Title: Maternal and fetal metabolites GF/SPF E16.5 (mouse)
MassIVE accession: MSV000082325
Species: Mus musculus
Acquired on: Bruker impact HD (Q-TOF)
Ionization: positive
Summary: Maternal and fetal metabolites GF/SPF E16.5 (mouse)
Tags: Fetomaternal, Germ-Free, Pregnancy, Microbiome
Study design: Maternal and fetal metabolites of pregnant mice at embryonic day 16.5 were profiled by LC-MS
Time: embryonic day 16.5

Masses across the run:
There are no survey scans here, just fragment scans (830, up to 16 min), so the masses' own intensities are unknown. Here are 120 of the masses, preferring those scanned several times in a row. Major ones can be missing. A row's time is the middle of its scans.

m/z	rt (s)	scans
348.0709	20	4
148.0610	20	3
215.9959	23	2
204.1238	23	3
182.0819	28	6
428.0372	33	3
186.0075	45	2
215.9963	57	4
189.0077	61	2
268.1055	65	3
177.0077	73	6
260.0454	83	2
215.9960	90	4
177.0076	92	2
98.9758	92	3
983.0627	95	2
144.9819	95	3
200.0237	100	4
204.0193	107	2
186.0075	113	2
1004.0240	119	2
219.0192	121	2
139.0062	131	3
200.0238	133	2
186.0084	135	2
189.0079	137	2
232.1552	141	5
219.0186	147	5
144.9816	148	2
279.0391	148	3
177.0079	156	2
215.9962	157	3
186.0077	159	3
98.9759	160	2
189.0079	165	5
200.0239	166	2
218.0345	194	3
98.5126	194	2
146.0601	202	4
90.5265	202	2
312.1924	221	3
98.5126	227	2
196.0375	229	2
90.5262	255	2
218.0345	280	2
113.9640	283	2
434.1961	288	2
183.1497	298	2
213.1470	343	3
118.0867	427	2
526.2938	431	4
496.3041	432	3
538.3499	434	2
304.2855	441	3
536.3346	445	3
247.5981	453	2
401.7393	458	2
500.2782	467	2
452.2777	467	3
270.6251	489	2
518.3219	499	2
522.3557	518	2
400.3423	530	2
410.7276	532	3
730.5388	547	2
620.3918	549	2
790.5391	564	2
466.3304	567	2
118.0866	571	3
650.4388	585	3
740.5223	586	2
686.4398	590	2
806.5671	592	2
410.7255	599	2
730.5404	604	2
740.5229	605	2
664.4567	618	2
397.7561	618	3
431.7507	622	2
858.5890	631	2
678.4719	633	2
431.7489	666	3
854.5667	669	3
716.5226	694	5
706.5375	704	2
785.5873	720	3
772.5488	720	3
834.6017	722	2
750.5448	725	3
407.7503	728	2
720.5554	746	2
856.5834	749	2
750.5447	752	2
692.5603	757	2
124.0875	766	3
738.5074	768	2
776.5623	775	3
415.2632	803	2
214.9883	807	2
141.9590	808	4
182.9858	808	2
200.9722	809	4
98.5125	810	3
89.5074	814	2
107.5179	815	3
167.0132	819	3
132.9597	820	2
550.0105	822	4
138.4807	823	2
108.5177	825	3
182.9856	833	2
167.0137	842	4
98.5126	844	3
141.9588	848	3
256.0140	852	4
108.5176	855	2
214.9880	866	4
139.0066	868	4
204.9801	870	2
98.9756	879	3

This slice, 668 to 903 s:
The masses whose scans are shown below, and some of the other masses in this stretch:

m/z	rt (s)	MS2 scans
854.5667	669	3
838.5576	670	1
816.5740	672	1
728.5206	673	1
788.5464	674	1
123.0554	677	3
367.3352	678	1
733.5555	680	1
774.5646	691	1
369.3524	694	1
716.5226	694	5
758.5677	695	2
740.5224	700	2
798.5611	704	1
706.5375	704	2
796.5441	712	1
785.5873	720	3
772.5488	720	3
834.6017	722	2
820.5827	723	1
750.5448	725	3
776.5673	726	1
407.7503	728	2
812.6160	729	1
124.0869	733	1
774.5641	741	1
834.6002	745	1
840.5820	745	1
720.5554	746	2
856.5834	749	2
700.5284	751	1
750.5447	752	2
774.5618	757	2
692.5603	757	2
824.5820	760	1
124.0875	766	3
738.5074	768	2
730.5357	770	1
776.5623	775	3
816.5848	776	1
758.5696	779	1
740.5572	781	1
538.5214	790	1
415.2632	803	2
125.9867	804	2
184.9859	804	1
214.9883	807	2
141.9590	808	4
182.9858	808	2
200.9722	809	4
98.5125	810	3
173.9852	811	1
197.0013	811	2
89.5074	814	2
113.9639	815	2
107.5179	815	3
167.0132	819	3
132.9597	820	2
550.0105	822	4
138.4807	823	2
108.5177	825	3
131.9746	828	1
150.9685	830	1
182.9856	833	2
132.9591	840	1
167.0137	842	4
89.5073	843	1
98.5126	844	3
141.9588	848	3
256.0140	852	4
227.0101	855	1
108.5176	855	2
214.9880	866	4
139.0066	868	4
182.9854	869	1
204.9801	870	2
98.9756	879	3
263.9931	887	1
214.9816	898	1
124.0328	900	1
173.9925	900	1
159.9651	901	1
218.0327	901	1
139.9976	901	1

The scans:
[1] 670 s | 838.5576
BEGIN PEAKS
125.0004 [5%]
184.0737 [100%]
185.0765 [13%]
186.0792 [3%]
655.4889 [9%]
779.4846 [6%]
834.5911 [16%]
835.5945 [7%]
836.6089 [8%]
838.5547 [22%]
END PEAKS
Best ion formula, uncertain: C44H82NNaO10P+. Another ion of the same compound would help confirm this. Estimated probability 0.79.
Peak formulas, by exact mass:
- 779.4846 C41H73NaO10P+ (loss of C3H9N)
- 838.5547 C44H82NNaO10P+ (precursor)

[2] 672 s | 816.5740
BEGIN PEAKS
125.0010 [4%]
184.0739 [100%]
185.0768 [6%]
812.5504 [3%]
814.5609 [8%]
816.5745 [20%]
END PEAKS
Best ion formula, uncertain: C44H83NO10P+. Estimated probability 0.81. Likely class: Glycerophospholipids.

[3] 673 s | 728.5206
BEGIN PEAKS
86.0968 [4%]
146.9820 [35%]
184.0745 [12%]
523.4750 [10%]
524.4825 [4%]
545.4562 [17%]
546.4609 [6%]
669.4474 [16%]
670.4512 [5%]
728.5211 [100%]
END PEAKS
Ion C38H76NNaO8P+, likely [M+Na]+ of C38H76NO8P; structure open. Estimated probability 0.73.
Peak formulas, by exact mass:
- 86.0968 C5H12N+
- 146.9820 C2H5NaO4P+
- 523.4750 C36H61NO+•
- 524.4825 C36H62NO+
- 669.4474 C35H67NaO8P+ (loss of C3H9N)
- 728.5211 C38H76NNaO8P+ (precursor)

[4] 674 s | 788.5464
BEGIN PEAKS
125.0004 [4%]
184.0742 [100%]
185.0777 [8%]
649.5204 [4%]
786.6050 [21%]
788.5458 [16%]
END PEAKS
Likely the lipid PS 36:2 (C42H78NO10P, [M+H]+). Estimated probability 0.83.
Peak formulas, by exact mass:
- 125.0004 C2H6O4P+
- 788.5458 C42H79NO10P+ (precursor)

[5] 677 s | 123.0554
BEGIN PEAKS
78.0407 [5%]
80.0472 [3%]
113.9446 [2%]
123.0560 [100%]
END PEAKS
Ion C6H7N2O+, likely [M+H]+ of C6H6N2O; structure open.

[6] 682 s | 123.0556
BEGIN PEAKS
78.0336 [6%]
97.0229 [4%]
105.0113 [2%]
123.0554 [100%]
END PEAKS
[M+H]+ of C6H6N2O; best candidate, uncertain: Picolinamide, NC(=O)c1ccccn1. Estimated probability 0.60.
Ranked candidates for C6H6N2O [M+H]+:
- Picolinamide, NC(=O)c1ccccn1: 0.60
- none of these: 0.40
Peak formulas, by exact mass:
- 78.0336 C5H4N+ (loss of CH3NO)
- 123.0554 C6H7N2O+ (precursor)

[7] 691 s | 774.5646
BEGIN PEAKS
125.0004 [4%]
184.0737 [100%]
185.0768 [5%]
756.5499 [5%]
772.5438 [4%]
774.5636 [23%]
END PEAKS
Ion C42H81NO9P+, likely [M+H]+ of C42H80NO9P; structure open. Estimated probability 0.96. Likely class: Glycerophospholipids.
Peak formulas, by exact mass:
- 184.0737 C5H15NO4P+
- 756.5499 C42H79NO8P+ (loss of H2O)
- 774.5636 C42H81NO9P+ (precursor)

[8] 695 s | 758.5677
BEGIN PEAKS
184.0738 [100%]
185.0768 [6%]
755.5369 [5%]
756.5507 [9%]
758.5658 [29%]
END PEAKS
phosphatidylcholine; PC 34:2; C42H80NO8P; [M+H]+.

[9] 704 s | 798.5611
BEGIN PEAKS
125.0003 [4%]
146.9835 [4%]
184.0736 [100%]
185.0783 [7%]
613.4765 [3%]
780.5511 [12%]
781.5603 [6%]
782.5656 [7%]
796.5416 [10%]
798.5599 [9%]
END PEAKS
Likely the lipid PC 36:4;O (C44H80NO9P, [M+H]+). Estimated probability 0.80.
Peak formulas, by exact mass:
- 125.0003 C2H6O4P+
- 184.0736 C5H15NO4P+
- 780.5511 C44H79NO8P+ (loss of H2O)
- 798.5599 C44H81NO9P+ (precursor)

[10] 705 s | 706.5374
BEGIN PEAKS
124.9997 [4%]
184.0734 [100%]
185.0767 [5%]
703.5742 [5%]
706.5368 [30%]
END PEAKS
[M+H]+ of PC 30:0, C38H76NO8P (rule-based lipid annotation). Sum composition; the individual chains are not resolved.
Peak formulas, by exact mass:
- 124.9997 C2H6O4P+
- 184.0734 C5H15NO4P+
- 706.5368 C38H77NO8P+ (precursor)

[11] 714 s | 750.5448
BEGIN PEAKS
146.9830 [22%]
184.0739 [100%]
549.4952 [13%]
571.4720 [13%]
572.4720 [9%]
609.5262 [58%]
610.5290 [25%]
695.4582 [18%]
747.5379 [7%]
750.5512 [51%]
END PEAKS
Mass differences fit C2H8NO4P to 609.5262. Formula: undetermined. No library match.

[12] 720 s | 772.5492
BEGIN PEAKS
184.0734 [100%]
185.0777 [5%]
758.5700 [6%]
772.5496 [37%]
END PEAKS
Likely the lipid PC 34:3;O (C42H78NO9P, [M+H]+). Estimated probability 0.83.
Peak formulas, by exact mass:
- 184.0734 C5H15NO4P+
- 772.5496 C42H79NO9P+ (precursor)

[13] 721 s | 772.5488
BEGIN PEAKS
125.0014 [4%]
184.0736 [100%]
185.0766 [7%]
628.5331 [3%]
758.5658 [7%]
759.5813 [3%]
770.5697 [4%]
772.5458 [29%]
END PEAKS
Likely the lipid PC 34:3;O (C42H78NO9P, [M+H]+). Estimated probability 0.82.
Peak formulas, by exact mass:
- 184.0736 C5H15NO4P+
- 772.5458 C42H79NO9P+ (precursor)

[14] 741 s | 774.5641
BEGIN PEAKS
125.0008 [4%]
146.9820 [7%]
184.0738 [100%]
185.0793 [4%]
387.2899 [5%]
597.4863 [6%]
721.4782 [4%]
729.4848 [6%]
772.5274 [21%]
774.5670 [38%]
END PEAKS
A weak lead: PC 34:2;O, C42H80NO9P, [M+H]+. Estimated probability 0.51.
Peak formulas, by exact mass:
- 387.2899 C25H39O3+
- 774.5670 C42H81NO9P+ (precursor)

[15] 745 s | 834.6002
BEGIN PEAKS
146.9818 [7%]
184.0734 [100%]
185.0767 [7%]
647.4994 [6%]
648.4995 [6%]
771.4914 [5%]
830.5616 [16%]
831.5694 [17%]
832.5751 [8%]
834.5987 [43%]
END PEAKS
Likely the lipid PC 40:6 (C48H84NO8P, [M+H]+). Estimated probability 0.82.
Peak formulas, by exact mass:
- 184.0734 C5H15NO4P+
- 647.4994 C36H72O7P+
- 834.5987 C48H85NO8P+ (precursor)

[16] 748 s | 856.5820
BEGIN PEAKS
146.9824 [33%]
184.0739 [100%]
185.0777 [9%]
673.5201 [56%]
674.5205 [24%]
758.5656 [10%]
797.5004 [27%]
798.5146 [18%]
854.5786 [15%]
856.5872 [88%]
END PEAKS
Comes out with scan 15, and the two masses fit one molecule, C48H84NO8P, as [M+H]+ there and [M+Na]+ here. That would make the ion C48H84NNaO8P+.
Peak formulas, by exact mass:
- 146.9824 C2H5NaO4P+
- 673.5201 C45H69O4+
- 798.5146 C45H76NaO8P+•
- 856.5872 C48H84NNaO8P+ (precursor)

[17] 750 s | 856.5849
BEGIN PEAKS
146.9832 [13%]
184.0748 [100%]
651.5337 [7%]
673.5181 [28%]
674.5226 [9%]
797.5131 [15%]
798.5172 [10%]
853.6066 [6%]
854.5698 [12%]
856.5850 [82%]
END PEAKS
Appears at about the same time as scan 15, and together they fit one molecule, C48H84NO8P, as [M+H]+ there and [M+Na]+ here. That would make the ion C48H84NNaO8P+.
Peak formulas, by exact mass:
- 146.9832 C4H4O4P+
- 184.0748 C12H10NO+
- 856.5850 C48H84NNaO8P+ (precursor)

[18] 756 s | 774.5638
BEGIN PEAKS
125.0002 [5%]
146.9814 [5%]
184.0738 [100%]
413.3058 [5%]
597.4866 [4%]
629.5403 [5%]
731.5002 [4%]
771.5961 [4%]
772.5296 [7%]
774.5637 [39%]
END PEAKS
Likely the lipid PC 34:2;O (C42H80NO9P, [M+H]+). Estimated probability 0.75.
Peak formulas, by exact mass:
- 125.0002 C2H6O4P+
- 774.5637 C42H81NO9P+ (precursor)

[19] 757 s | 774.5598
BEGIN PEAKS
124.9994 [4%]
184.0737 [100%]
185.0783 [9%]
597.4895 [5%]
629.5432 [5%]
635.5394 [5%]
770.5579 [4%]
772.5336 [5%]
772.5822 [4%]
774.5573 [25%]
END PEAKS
Likely the lipid PC 34:2;O (C42H80NO9P, [M+H]+). Estimated probability 0.75.
Peak formulas, by exact mass:
- 184.0737 C5H15NO4P+
- 597.4895 C39H65O4+
- 774.5573 C42H81NO9P+ (precursor)

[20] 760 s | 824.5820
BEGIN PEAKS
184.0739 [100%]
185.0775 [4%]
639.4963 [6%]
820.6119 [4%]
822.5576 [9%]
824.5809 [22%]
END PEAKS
Ion C46H83NO9P+, likely [M+H]+ of C46H82NO9P; structure open. Estimated probability 0.75. Likely class: Glycerophospholipids.

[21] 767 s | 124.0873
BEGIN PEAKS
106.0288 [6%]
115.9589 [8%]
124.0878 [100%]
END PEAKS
Best ion formula, uncertain: C6H10N3+. Possibly formed in the source.

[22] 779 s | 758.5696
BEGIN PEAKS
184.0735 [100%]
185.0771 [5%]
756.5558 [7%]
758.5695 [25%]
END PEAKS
PC 34:2, C42H80NO8P, [M+H]+; phosphatidylcholine by its class-specific fragments. Sum composition; the individual chains are not resolved.
Peak formulas, by exact mass:
- 184.0735 C5H15NO4P+
- 758.5695 C42H81NO8P+ (precursor)

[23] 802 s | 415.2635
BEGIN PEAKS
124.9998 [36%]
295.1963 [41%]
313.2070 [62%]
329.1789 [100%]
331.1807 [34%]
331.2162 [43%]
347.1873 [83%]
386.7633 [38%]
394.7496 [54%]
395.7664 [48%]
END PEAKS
Formula: undetermined. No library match.

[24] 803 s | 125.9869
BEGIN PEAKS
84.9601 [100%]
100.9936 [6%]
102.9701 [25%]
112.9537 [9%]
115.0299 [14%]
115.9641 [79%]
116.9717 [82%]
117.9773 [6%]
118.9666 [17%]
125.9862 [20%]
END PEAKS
Reads as inorganic or metal-containing ion. Estimated probability 0.80.

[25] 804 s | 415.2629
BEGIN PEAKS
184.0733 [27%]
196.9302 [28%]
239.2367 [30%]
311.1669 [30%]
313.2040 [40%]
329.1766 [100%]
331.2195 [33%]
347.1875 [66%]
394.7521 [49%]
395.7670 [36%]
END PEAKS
Formula: undetermined. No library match.

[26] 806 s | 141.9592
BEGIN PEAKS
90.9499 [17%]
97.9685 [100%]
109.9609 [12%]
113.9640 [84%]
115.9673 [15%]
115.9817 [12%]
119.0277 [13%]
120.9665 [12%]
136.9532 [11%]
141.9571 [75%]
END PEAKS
Reads as inorganic or metal-containing ion. Estimated probability 0.80.

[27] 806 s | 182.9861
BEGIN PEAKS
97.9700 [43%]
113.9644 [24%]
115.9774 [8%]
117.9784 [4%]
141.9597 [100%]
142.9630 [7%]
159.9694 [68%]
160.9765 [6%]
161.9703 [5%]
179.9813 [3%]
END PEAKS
Reads as inorganic or metal-containing ion. Estimated probability 0.80.

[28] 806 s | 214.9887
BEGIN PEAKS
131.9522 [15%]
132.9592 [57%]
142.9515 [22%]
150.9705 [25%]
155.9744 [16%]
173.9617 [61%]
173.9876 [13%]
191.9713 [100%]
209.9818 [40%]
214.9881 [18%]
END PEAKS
Reads as inorganic or metal-containing ion. Estimated probability 0.80.

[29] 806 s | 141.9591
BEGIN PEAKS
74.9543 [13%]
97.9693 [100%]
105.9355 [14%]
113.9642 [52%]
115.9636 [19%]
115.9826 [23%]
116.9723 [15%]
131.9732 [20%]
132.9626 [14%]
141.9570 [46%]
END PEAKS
Best ion formula, uncertain: C4NO3S+.

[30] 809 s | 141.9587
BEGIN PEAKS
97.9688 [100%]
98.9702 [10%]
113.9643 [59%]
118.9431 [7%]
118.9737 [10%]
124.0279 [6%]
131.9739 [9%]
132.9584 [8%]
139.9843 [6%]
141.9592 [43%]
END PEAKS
Reads as inorganic or metal-containing ion. Estimated probability 0.80.

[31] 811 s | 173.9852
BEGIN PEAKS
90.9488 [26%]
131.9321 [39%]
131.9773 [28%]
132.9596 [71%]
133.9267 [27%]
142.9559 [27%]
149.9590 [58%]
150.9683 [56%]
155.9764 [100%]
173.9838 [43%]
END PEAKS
Reads as inorganic or metal-containing ion. Estimated probability 0.80.

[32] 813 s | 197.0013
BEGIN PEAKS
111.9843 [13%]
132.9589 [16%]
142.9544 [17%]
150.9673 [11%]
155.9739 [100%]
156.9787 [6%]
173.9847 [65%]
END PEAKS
Reads as inorganic or metal-containing ion. Estimated probability 0.80.

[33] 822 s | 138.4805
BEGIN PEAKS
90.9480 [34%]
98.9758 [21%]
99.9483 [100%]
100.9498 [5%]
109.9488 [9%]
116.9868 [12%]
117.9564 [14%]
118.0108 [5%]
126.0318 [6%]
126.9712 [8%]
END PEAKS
Reads as inorganic or metal-containing ion. This scan alone may not settle the call. Estimated probability 0.70.

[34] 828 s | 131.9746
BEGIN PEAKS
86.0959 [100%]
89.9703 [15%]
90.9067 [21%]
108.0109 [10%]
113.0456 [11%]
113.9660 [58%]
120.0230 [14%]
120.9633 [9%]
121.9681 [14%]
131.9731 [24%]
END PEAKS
Reads as inorganic or metal-containing ion. Estimated probability 0.80.

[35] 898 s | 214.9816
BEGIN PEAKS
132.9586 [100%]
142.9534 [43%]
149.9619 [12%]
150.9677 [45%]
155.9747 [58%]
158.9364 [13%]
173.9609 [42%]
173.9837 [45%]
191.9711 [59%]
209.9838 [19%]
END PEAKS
Reads as inorganic or metal-containing ion. Estimated probability 0.80.

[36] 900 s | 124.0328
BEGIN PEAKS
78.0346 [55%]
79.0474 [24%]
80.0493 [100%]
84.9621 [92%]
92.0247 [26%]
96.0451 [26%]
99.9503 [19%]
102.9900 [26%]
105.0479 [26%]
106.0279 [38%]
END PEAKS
Formula: undetermined. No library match.

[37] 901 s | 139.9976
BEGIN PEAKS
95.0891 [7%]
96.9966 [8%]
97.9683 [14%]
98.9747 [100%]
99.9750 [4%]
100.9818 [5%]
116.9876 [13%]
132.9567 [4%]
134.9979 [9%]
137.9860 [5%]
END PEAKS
Reads as inorganic or metal-containing ion. Estimated probability 0.80.

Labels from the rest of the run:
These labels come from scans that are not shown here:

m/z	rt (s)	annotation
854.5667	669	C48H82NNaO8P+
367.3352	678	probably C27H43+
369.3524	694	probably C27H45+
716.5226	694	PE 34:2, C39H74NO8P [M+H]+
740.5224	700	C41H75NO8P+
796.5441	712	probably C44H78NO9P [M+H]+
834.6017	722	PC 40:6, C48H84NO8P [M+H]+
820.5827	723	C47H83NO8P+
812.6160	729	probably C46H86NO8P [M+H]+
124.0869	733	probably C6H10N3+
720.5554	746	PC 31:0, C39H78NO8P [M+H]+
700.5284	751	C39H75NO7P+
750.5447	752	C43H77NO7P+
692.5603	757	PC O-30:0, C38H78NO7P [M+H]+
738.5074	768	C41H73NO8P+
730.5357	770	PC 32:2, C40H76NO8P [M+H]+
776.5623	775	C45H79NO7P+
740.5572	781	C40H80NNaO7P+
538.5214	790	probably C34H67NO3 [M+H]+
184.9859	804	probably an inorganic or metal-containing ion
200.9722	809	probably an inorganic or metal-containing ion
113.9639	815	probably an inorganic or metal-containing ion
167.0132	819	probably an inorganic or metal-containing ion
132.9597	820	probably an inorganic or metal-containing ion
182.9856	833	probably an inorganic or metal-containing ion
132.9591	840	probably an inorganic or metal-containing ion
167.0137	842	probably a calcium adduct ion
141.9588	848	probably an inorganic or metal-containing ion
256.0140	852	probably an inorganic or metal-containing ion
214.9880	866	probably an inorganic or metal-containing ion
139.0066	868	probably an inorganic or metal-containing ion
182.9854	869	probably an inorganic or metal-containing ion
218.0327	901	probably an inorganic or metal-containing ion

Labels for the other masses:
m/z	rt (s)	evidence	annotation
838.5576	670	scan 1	tentatively C44H82NNaO10P+
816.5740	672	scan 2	tentatively C44H83NO10P+
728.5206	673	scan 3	probably C38H76NO8P [M+Na]+
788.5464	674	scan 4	likely PS 36:2, C42H78NO10P [M+H]+
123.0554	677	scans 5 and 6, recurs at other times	tentatively Picolinamide, C6H6N2O [M+H]+ (perhaps background, or a peak's tail)
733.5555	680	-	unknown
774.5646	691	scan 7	probably C42H80NO9P [M+H]+
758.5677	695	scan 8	PC 34:2, C42H80NO8P [M+H]+
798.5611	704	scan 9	likely PC 36:4;O, C44H80NO9P [M+H]+
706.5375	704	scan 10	PC 30:0, C38H76NO8P [M+H]+
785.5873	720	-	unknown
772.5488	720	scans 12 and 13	likely PC 34:3;O, C42H78NO9P [M+H]+
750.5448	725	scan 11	unknown
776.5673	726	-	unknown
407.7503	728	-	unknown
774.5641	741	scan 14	tentatively PC 34:2;O, C42H80NO9P [M+H]+
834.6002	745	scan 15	likely PC 40:6, C48H84NO8P [M+H]+
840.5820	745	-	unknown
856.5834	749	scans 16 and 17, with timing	probably [M+Na]+ of the molecule that gives 834.6002 (likely PC 40:6)
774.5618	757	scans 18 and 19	likely PC 34:2;O, C42H80NO9P [M+H]+
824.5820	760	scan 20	probably C46H82NO9P [M+H]+
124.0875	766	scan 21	tentatively C6H10N3+
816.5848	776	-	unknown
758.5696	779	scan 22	PC 34:2, C42H80NO8P [M+H]+
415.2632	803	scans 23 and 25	unknown
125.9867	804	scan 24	probably an inorganic or metal-containing ion
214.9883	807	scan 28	probably an inorganic or metal-containing ion
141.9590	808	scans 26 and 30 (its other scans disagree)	probably an inorganic or metal-containing ion
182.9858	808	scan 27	probably an inorganic or metal-containing ion
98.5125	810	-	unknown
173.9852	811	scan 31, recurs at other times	probably an inorganic or metal-containing ion (perhaps background, or a peak's tail)
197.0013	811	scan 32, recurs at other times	probably an inorganic or metal-containing ion (perhaps background, or a peak's tail)
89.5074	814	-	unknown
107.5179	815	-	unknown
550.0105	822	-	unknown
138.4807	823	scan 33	probably an inorganic or metal-containing ion
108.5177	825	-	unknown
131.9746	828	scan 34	probably an inorganic or metal-containing ion
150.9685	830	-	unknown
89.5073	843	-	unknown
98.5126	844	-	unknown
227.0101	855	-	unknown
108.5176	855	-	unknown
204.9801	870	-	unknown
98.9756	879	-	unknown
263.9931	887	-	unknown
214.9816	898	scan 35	probably an inorganic or metal-containing ion
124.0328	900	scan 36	unknown
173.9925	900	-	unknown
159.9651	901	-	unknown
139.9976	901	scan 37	probably an inorganic or metal-containing ion

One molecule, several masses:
- At 745 s, 2 masses probably come from one molecule, likely PC 40:6 (C48H84NO8P): 834.6002 [M+H]+ and 856.5834 [M+Na]+.